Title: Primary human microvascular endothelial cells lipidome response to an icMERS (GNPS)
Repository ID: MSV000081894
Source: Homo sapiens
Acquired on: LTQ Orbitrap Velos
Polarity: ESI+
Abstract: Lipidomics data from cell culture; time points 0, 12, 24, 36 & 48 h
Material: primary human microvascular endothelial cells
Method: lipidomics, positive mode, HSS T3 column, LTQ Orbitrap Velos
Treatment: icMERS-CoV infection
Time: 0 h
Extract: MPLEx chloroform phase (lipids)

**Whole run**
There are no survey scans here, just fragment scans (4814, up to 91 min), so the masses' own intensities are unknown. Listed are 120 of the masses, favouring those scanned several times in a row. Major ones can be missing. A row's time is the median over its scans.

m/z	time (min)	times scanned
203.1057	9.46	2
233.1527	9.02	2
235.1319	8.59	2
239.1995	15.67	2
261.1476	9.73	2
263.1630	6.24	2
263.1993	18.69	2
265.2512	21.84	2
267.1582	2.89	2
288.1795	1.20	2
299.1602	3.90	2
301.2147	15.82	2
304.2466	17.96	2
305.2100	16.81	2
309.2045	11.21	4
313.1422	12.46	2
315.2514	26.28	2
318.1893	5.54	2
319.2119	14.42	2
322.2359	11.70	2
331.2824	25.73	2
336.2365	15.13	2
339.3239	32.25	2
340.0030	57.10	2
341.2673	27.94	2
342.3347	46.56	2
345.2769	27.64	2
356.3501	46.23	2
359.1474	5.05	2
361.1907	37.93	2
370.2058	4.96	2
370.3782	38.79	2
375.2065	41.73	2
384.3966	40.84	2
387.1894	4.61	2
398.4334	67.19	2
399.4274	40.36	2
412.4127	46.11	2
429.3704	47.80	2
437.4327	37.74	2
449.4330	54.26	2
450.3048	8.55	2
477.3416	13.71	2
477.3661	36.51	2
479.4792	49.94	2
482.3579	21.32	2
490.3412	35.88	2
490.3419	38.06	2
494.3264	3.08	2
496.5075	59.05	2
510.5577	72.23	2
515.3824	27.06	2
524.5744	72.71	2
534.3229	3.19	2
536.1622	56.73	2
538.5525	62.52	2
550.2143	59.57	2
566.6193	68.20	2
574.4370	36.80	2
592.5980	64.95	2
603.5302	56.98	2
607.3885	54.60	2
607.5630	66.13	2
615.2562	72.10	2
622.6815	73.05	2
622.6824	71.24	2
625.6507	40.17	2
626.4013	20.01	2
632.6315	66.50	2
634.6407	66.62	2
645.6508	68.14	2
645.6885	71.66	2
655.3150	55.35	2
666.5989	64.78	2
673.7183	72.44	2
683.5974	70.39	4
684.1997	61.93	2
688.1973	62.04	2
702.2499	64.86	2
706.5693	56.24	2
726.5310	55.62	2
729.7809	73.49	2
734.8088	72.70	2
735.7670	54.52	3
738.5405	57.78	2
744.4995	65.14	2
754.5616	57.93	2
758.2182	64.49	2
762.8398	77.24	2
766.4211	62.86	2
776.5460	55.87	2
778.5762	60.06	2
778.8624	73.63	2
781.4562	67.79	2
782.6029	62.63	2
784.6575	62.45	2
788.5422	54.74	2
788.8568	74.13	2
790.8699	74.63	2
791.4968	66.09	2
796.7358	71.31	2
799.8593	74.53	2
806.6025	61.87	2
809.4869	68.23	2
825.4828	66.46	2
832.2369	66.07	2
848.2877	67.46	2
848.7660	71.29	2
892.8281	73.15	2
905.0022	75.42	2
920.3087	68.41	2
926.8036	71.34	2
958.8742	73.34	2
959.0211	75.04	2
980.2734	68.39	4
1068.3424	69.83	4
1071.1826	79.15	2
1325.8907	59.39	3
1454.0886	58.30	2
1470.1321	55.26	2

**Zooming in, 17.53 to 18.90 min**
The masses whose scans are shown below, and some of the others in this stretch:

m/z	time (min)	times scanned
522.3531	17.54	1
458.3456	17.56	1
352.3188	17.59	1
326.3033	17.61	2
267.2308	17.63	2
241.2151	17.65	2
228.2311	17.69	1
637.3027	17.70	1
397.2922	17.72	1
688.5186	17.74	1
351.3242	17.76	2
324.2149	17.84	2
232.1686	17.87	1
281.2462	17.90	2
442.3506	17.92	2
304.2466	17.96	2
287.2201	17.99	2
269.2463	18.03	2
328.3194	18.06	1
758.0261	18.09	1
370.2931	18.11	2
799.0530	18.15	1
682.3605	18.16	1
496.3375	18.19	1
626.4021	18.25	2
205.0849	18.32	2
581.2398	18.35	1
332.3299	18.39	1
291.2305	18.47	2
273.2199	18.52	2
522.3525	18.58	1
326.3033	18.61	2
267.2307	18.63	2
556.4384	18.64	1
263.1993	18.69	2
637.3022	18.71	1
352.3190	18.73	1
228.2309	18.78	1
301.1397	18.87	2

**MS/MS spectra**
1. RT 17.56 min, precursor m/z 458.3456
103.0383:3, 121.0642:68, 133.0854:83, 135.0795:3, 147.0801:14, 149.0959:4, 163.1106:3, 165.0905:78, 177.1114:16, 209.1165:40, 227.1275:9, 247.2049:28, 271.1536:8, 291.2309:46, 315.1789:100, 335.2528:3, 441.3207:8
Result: [M+NH4]+ of C25H44O6; a weak lead is CCCCCCC(C)(C)c1ccc(OCCOCCOCCOCCOCCO)cc1 or something close to it. Class: Benzene and substituted derivatives.
Annotated peaks:
441.3207 C25H45O6+
315.1789 C16H27O6+
271.1536 C14H23O5+
247.2049 C17H27O+
227.1275 C12H19O4+
209.1165 C12H17O3+
165.0905 C10H13O2+
149.0959 C10H13O+
147.0801 C10H11O+
121.0642 C8H9O+
Chance of each structure for C25H44O6 [M+NH4]+:
0.30 CCCCCCC(C)(C)c1ccc(OCCOCCOCCOCCOCCO)cc1
0.11 CCCCCCCCCc1ccc(OCCOCCOCCOCCOCCO)cc1
0.04 CCCCCC(C)(CC)c1ccc(OCCOCCOCCOCCOCCO)cc1
0.04 CCC(C)CCC(CC)c1ccc(OCCOCCOCCOCCOCCO)cc1
0.51 not listed

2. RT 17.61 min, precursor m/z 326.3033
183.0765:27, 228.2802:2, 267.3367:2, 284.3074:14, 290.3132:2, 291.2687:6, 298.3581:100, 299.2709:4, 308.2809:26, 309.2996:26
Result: Ion formula C20H40NO2+; adduct and structure open. Some main peaks are unassigned, so the spectrum may be mixed.

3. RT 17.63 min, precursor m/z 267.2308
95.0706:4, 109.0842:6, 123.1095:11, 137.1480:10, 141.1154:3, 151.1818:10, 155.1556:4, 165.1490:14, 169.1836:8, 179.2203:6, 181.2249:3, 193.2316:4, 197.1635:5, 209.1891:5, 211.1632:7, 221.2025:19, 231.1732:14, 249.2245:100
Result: Tentative composition C17H31O2+. Some main peaks are unassigned, so the spectrum may be mixed.

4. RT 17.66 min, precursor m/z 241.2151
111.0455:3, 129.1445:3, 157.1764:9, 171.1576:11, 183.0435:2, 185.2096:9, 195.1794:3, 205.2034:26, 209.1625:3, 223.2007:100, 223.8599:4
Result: Tentative composition C15H29O2+.

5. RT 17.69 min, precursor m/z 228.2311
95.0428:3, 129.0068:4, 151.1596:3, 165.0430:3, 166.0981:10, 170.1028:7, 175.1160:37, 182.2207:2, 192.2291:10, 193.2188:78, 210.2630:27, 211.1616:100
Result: Tentative composition C14H30NO+. Some main peaks are unassigned, so the spectrum may be mixed.

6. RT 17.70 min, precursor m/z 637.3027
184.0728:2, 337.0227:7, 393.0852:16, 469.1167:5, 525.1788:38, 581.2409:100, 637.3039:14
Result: Losses from the precursor: C4H8 to 581.2409. Candidate ion formulas, none certain: C29H49O15+ 0.83. If right, neutral C29H48O15, [M+H]+. If C29H49O15+: fragments: 581.2409 C25H41O15+, 525.1788 C21H33O15+, 469.1167 C17H25O15+, 393.0852 C11H21O15+. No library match.

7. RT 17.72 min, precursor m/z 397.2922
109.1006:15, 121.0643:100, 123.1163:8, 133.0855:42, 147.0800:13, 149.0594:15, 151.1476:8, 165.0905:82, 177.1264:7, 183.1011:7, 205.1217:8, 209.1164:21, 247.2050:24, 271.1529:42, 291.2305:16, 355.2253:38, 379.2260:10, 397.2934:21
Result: Tentative composition C23H41O5+. Another ion of the same compound would help confirm this.
Annotated peaks:
397.2934 precursor
291.2305 C19H31O2+
271.1529 C14H23O5+
247.2050 C17H27O+
209.1164 C12H17O3+
205.1217 C13H17O2+
183.1011 C10H15O3+
177.1264 C12H17O+
165.0905 C10H13O2+
151.1476 C11H19+
149.0594 C9H9O2+
147.0800 C10H11O+
123.1163 C9H15+
121.0643 C8H9O+
109.1006 C8H13+

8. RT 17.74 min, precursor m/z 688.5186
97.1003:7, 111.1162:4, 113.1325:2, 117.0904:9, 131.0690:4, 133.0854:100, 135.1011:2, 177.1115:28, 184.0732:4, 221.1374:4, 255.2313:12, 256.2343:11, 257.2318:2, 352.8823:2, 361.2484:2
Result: [M+NH4]+ of C34H70O12; a weak lead is CCCCCCCCCCCCOCCOCCOCCOCCOCCOCCOCCOCCOCCOCCOCCO or something close to it. Class: Organooxygen compounds.
Annotated peaks:
255.2313 C16H31O2+
177.1115 C8H17O4+
133.0854 C6H13O3+
117.0904 C6H13O2+
111.1162 C8H15+
97.1003 C7H13+

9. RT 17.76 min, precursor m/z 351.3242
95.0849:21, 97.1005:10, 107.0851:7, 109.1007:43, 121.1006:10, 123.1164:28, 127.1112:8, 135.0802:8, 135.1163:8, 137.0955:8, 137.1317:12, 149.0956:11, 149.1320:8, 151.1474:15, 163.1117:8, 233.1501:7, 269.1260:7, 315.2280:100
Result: Likely formula C23H42O2 ([M+H]+, ion C23H43O2+).
Annotated peaks:
163.1117 C11H15O+
151.1474 C11H19+
149.1320 C11H17+
149.0956 C10H13O+
137.1317 C10H17+
137.0955 C9H13O+
135.1163 C10H15+
135.0802 C9H11O+
127.1112 C8H15O+
123.1164 C9H15+
121.1006 C9H13+
109.1007 C8H13+
107.0851 C8H11+
97.1005 C7H13+
95.0849 C7H11+

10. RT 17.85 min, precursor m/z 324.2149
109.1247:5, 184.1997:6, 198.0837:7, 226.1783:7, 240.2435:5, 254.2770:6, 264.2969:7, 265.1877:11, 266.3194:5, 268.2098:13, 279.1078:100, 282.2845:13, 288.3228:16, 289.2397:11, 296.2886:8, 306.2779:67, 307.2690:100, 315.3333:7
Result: Tentative composition C18H30NO4+. This scan alone may not settle the call. Some main peaks are unassigned, so the spectrum may be mixed.

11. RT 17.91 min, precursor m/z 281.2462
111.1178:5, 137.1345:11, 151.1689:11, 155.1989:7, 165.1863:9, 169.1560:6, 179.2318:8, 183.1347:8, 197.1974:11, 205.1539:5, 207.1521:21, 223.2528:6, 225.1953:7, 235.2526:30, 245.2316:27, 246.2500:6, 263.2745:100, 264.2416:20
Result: Tentative composition C18H33O2+. This scan alone may not settle the call. Some main peaks are unassigned, so the spectrum may be mixed.

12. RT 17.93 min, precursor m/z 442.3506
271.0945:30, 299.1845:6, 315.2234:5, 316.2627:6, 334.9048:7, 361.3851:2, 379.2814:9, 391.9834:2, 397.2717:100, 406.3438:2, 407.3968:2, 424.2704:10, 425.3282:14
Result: Ion formula C25H48NO5+; adduct and structure open. This scan alone may not settle the call. Some main peaks are unassigned, so the spectrum may be mixed.

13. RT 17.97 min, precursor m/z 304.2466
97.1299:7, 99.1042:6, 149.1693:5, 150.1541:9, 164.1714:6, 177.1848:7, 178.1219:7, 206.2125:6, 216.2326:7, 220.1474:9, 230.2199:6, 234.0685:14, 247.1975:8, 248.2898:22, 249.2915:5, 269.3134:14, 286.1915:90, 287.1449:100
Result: Tentative composition C16H34NO4+. This scan alone may not settle the call.

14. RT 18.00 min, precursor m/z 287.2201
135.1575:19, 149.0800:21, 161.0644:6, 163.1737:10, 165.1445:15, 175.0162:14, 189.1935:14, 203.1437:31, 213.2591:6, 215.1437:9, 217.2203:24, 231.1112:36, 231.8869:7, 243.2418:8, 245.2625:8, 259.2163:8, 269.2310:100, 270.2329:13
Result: Tentative composition C16H31O4+. Some main peaks are unassigned, so the spectrum may be mixed.

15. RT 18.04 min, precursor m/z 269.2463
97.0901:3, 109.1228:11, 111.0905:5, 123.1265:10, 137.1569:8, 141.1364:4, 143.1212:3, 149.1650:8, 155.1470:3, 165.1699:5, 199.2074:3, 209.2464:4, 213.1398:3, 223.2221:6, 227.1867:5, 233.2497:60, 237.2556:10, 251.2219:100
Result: Tentative composition C17H33O2+. Some main peaks are unassigned, so the spectrum may be mixed.

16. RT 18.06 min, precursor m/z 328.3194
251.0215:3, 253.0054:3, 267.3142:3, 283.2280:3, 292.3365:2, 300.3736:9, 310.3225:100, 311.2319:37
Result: Ion formula C20H42NO2+; adduct and structure open. Some main peaks are unassigned, so the spectrum may be mixed.

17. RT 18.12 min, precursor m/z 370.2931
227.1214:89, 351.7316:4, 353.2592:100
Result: Ion formula C21H40NO4+; adduct and structure open. This scan alone may not settle the call.

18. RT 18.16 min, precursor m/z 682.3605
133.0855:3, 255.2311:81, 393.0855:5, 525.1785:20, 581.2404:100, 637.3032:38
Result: Losses from the precursor: C2H7N to 637.3032. Candidate ion formulas, none certain: C31H56NO15+ 0.84. If C31H56NO15+: assigned product ions: 637.3032 C29H49O15+, 581.2404 C25H41O15+, 525.1785 C21H33O15+, 393.0855 C11H21O15+, 255.2311 C16H31O2+. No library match.

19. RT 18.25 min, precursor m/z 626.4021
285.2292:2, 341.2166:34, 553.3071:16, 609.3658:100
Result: Ion formula C37H56NO7+; adduct and structure open. This scan alone may not settle the call.

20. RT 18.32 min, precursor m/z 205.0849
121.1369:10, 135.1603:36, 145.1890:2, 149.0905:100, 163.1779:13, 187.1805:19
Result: Ion formula C12H13O3+; adduct and structure open. This scan alone may not settle the call. Some main peaks are unassigned, so the spectrum may be mixed.

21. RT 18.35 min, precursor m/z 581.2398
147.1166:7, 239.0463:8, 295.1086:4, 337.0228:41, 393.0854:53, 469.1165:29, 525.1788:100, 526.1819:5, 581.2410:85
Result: Losses from the precursor: C4H8 to 525.1788. Fragments with one fitting formula: 147.1166 C11H15+. Formula: undetermined. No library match.

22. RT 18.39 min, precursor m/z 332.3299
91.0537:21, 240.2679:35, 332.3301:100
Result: [M]+ of C23H42N; a weak lead is Benzyl-dimethyl-tetradecylammonium, CCCCCCCCCCCCCC[N+](C)(C)Cc1ccccc1 or something close to it. Class: Benzene and substituted derivatives.
Annotated peaks:
332.3301 precursor
240.2679 C16H34N+
91.0537 C7H7+

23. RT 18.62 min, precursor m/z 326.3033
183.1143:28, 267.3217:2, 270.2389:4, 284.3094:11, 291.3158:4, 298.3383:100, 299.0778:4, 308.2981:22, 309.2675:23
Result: Ion formula C20H40NO2+; adduct and structure open.

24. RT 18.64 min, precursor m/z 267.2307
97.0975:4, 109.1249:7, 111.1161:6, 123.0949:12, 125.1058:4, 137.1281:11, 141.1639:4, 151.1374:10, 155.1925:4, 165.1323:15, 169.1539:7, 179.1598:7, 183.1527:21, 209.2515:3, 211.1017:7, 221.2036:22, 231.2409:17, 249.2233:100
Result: Tentative composition C17H31O2+.

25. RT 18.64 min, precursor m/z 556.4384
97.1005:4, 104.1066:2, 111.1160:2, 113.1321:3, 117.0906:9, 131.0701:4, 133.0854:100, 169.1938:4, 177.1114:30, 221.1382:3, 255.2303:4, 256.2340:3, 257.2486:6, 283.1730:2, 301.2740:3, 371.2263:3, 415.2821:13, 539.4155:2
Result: [M+NH4]+ of C28H58O9; a weak lead is Octaethylene glycol monododecyl ether, CCCCCCCCCCCCOCCOCCOCCOCCOCCOCCOCCOCCO or something close to it. Class: Organooxygen compounds.
Annotated peaks:
255.2303 C16H31O2+
177.1114 C8H17O4+
169.1938 C12H25+
133.0854 C6H13O3+
131.0701 C6H11O3+
117.0906 C6H13O2+
97.1005 C7H13+
Chance of each structure for C28H58O9 [M+NH4]+:
0.41 Octaethylene glycol monododecyl ether, CCCCCCCCCCCCOCCOCCOCCOCCOCCOCCOCCOCCO
0.59 not listed

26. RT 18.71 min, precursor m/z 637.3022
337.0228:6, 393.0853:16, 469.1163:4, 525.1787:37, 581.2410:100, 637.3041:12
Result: Losses from the precursor: C4H8 to 581.2410. Candidate ion formulas, none certain: C29H49O15+ 0.72; C27H50NaO15+ 0.08. If right, neutral C29H48O15, [M+H]+. If C29H49O15+: fragments: 581.2410 C25H41O15+, 525.1787 C21H33O15+, 469.1163 C17H25O15+, 393.0853 C11H21O15+. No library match.

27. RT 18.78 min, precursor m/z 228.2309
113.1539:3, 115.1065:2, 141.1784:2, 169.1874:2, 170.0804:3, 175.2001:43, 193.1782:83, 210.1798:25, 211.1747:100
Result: Tentative composition C14H30NO+. This scan alone may not settle the call. Some main peaks are unassigned, so the spectrum may be mixed.

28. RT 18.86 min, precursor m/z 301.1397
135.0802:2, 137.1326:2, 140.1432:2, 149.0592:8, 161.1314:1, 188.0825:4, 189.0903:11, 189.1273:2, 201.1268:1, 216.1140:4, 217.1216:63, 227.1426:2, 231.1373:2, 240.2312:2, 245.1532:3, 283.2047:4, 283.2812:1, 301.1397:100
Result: Tentative composition C16H22NaO4+. The call may need more than this one scan.
Annotated peaks:
301.1397 precursor
217.1216 C14H17O2+
189.0903 C12H13O2+
149.0592 C9H9O2+
Chance of each structure for C16H22O4 [M+Na]+:
0.12 Diisobutyl phthalate, CC(C)COC(=O)c1ccccc1C(=O)OCC(C)C
0.05 Dibutyl terephthalate, CCCCOC(=O)c1ccc(C(=O)OCCCC)cc1
0.83 not listed

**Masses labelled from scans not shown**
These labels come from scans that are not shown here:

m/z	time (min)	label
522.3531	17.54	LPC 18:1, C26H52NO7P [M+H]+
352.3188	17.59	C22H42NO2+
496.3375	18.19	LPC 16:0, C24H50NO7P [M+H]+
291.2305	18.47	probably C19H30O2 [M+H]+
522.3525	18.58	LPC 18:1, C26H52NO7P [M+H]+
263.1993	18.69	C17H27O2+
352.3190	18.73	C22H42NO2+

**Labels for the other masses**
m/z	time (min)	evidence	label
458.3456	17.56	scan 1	tentatively CCCCCCC(C)(C)c1ccc(OCCOCCOCCOCCOCCO)cc1 or an isomer, C25H44O6 [M+NH4]+, usually a lab contaminant
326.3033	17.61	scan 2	probably C20H40NO2+ (the spectrum may be mixed)
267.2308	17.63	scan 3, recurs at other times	tentatively C17H31O2+ (the spectrum may be mixed) (perhaps background, or a peak's tail)
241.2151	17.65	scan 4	tentatively C15H29O2+
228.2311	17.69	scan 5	tentatively C14H30NO+ (the spectrum may be mixed)
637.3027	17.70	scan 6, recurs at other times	no label (perhaps background, or a peak's tail)
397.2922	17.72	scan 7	tentatively C23H41O5+
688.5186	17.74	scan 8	tentatively CCCCCCCCCCCCOCCOCCOCCOCCOCCOCCOCCOCCOCCOCCOCCO or an isomer, C34H70O12 [M+NH4]+, usually a lab contaminant
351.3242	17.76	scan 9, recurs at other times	probably C23H42O2 [M+H]+ (perhaps background, or a peak's tail)
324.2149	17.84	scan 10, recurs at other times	tentatively C18H30NO4+ (the spectrum may be mixed) (perhaps background, or a peak's tail)
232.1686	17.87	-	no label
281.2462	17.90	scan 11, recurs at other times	tentatively C18H33O2+ (the spectrum may be mixed) (perhaps background, or a peak's tail)
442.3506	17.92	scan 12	probably C25H48NO5+ (the spectrum may be mixed)
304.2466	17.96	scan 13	tentatively C16H34NO4+
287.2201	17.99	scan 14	tentatively C16H31O4+ (the spectrum may be mixed)
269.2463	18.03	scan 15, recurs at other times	tentatively C17H33O2+ (the spectrum may be mixed) (perhaps background, or a peak's tail)
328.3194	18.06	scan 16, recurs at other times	probably C20H42NO2+ (the spectrum may be mixed) (perhaps background, or a peak's tail)
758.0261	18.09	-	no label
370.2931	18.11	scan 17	probably C21H40NO4+
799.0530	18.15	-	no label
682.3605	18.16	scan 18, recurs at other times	no label (perhaps background, or a peak's tail)
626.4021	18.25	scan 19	probably C37H56NO7+
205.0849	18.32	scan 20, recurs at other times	probably C12H13O3+ (the spectrum may be mixed) (perhaps background, or a peak's tail)
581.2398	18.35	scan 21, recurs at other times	no label (perhaps background, or a peak's tail)
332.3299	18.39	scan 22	tentatively Benzyl-dimethyl-tetradecylammonium or an isomer, C23H42N [M]+, usually a lab contaminant
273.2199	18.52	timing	probably [M+H-H2O]+ of the molecule that gives 291.2305 (C19H30O2)
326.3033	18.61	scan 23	probably C20H40NO2+
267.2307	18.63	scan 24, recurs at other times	tentatively C17H31O2+ (perhaps background, or a peak's tail)
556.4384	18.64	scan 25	tentatively Octaethylene glycol monododecyl ether or an isomer, C28H58O9 [M+NH4]+, usually a lab contaminant
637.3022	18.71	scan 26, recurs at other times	no label (perhaps background, or a peak's tail)
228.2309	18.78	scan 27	tentatively C14H30NO+ (the spectrum may be mixed)
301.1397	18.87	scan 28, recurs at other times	tentatively C16H22NaO4+ (perhaps background, or a peak's tail)

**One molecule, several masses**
- At 18.47 min, 2 masses probably come from one molecule, C19H30O2: 291.2305 [M+H]+ and 273.2199 [M+H-H2O]+.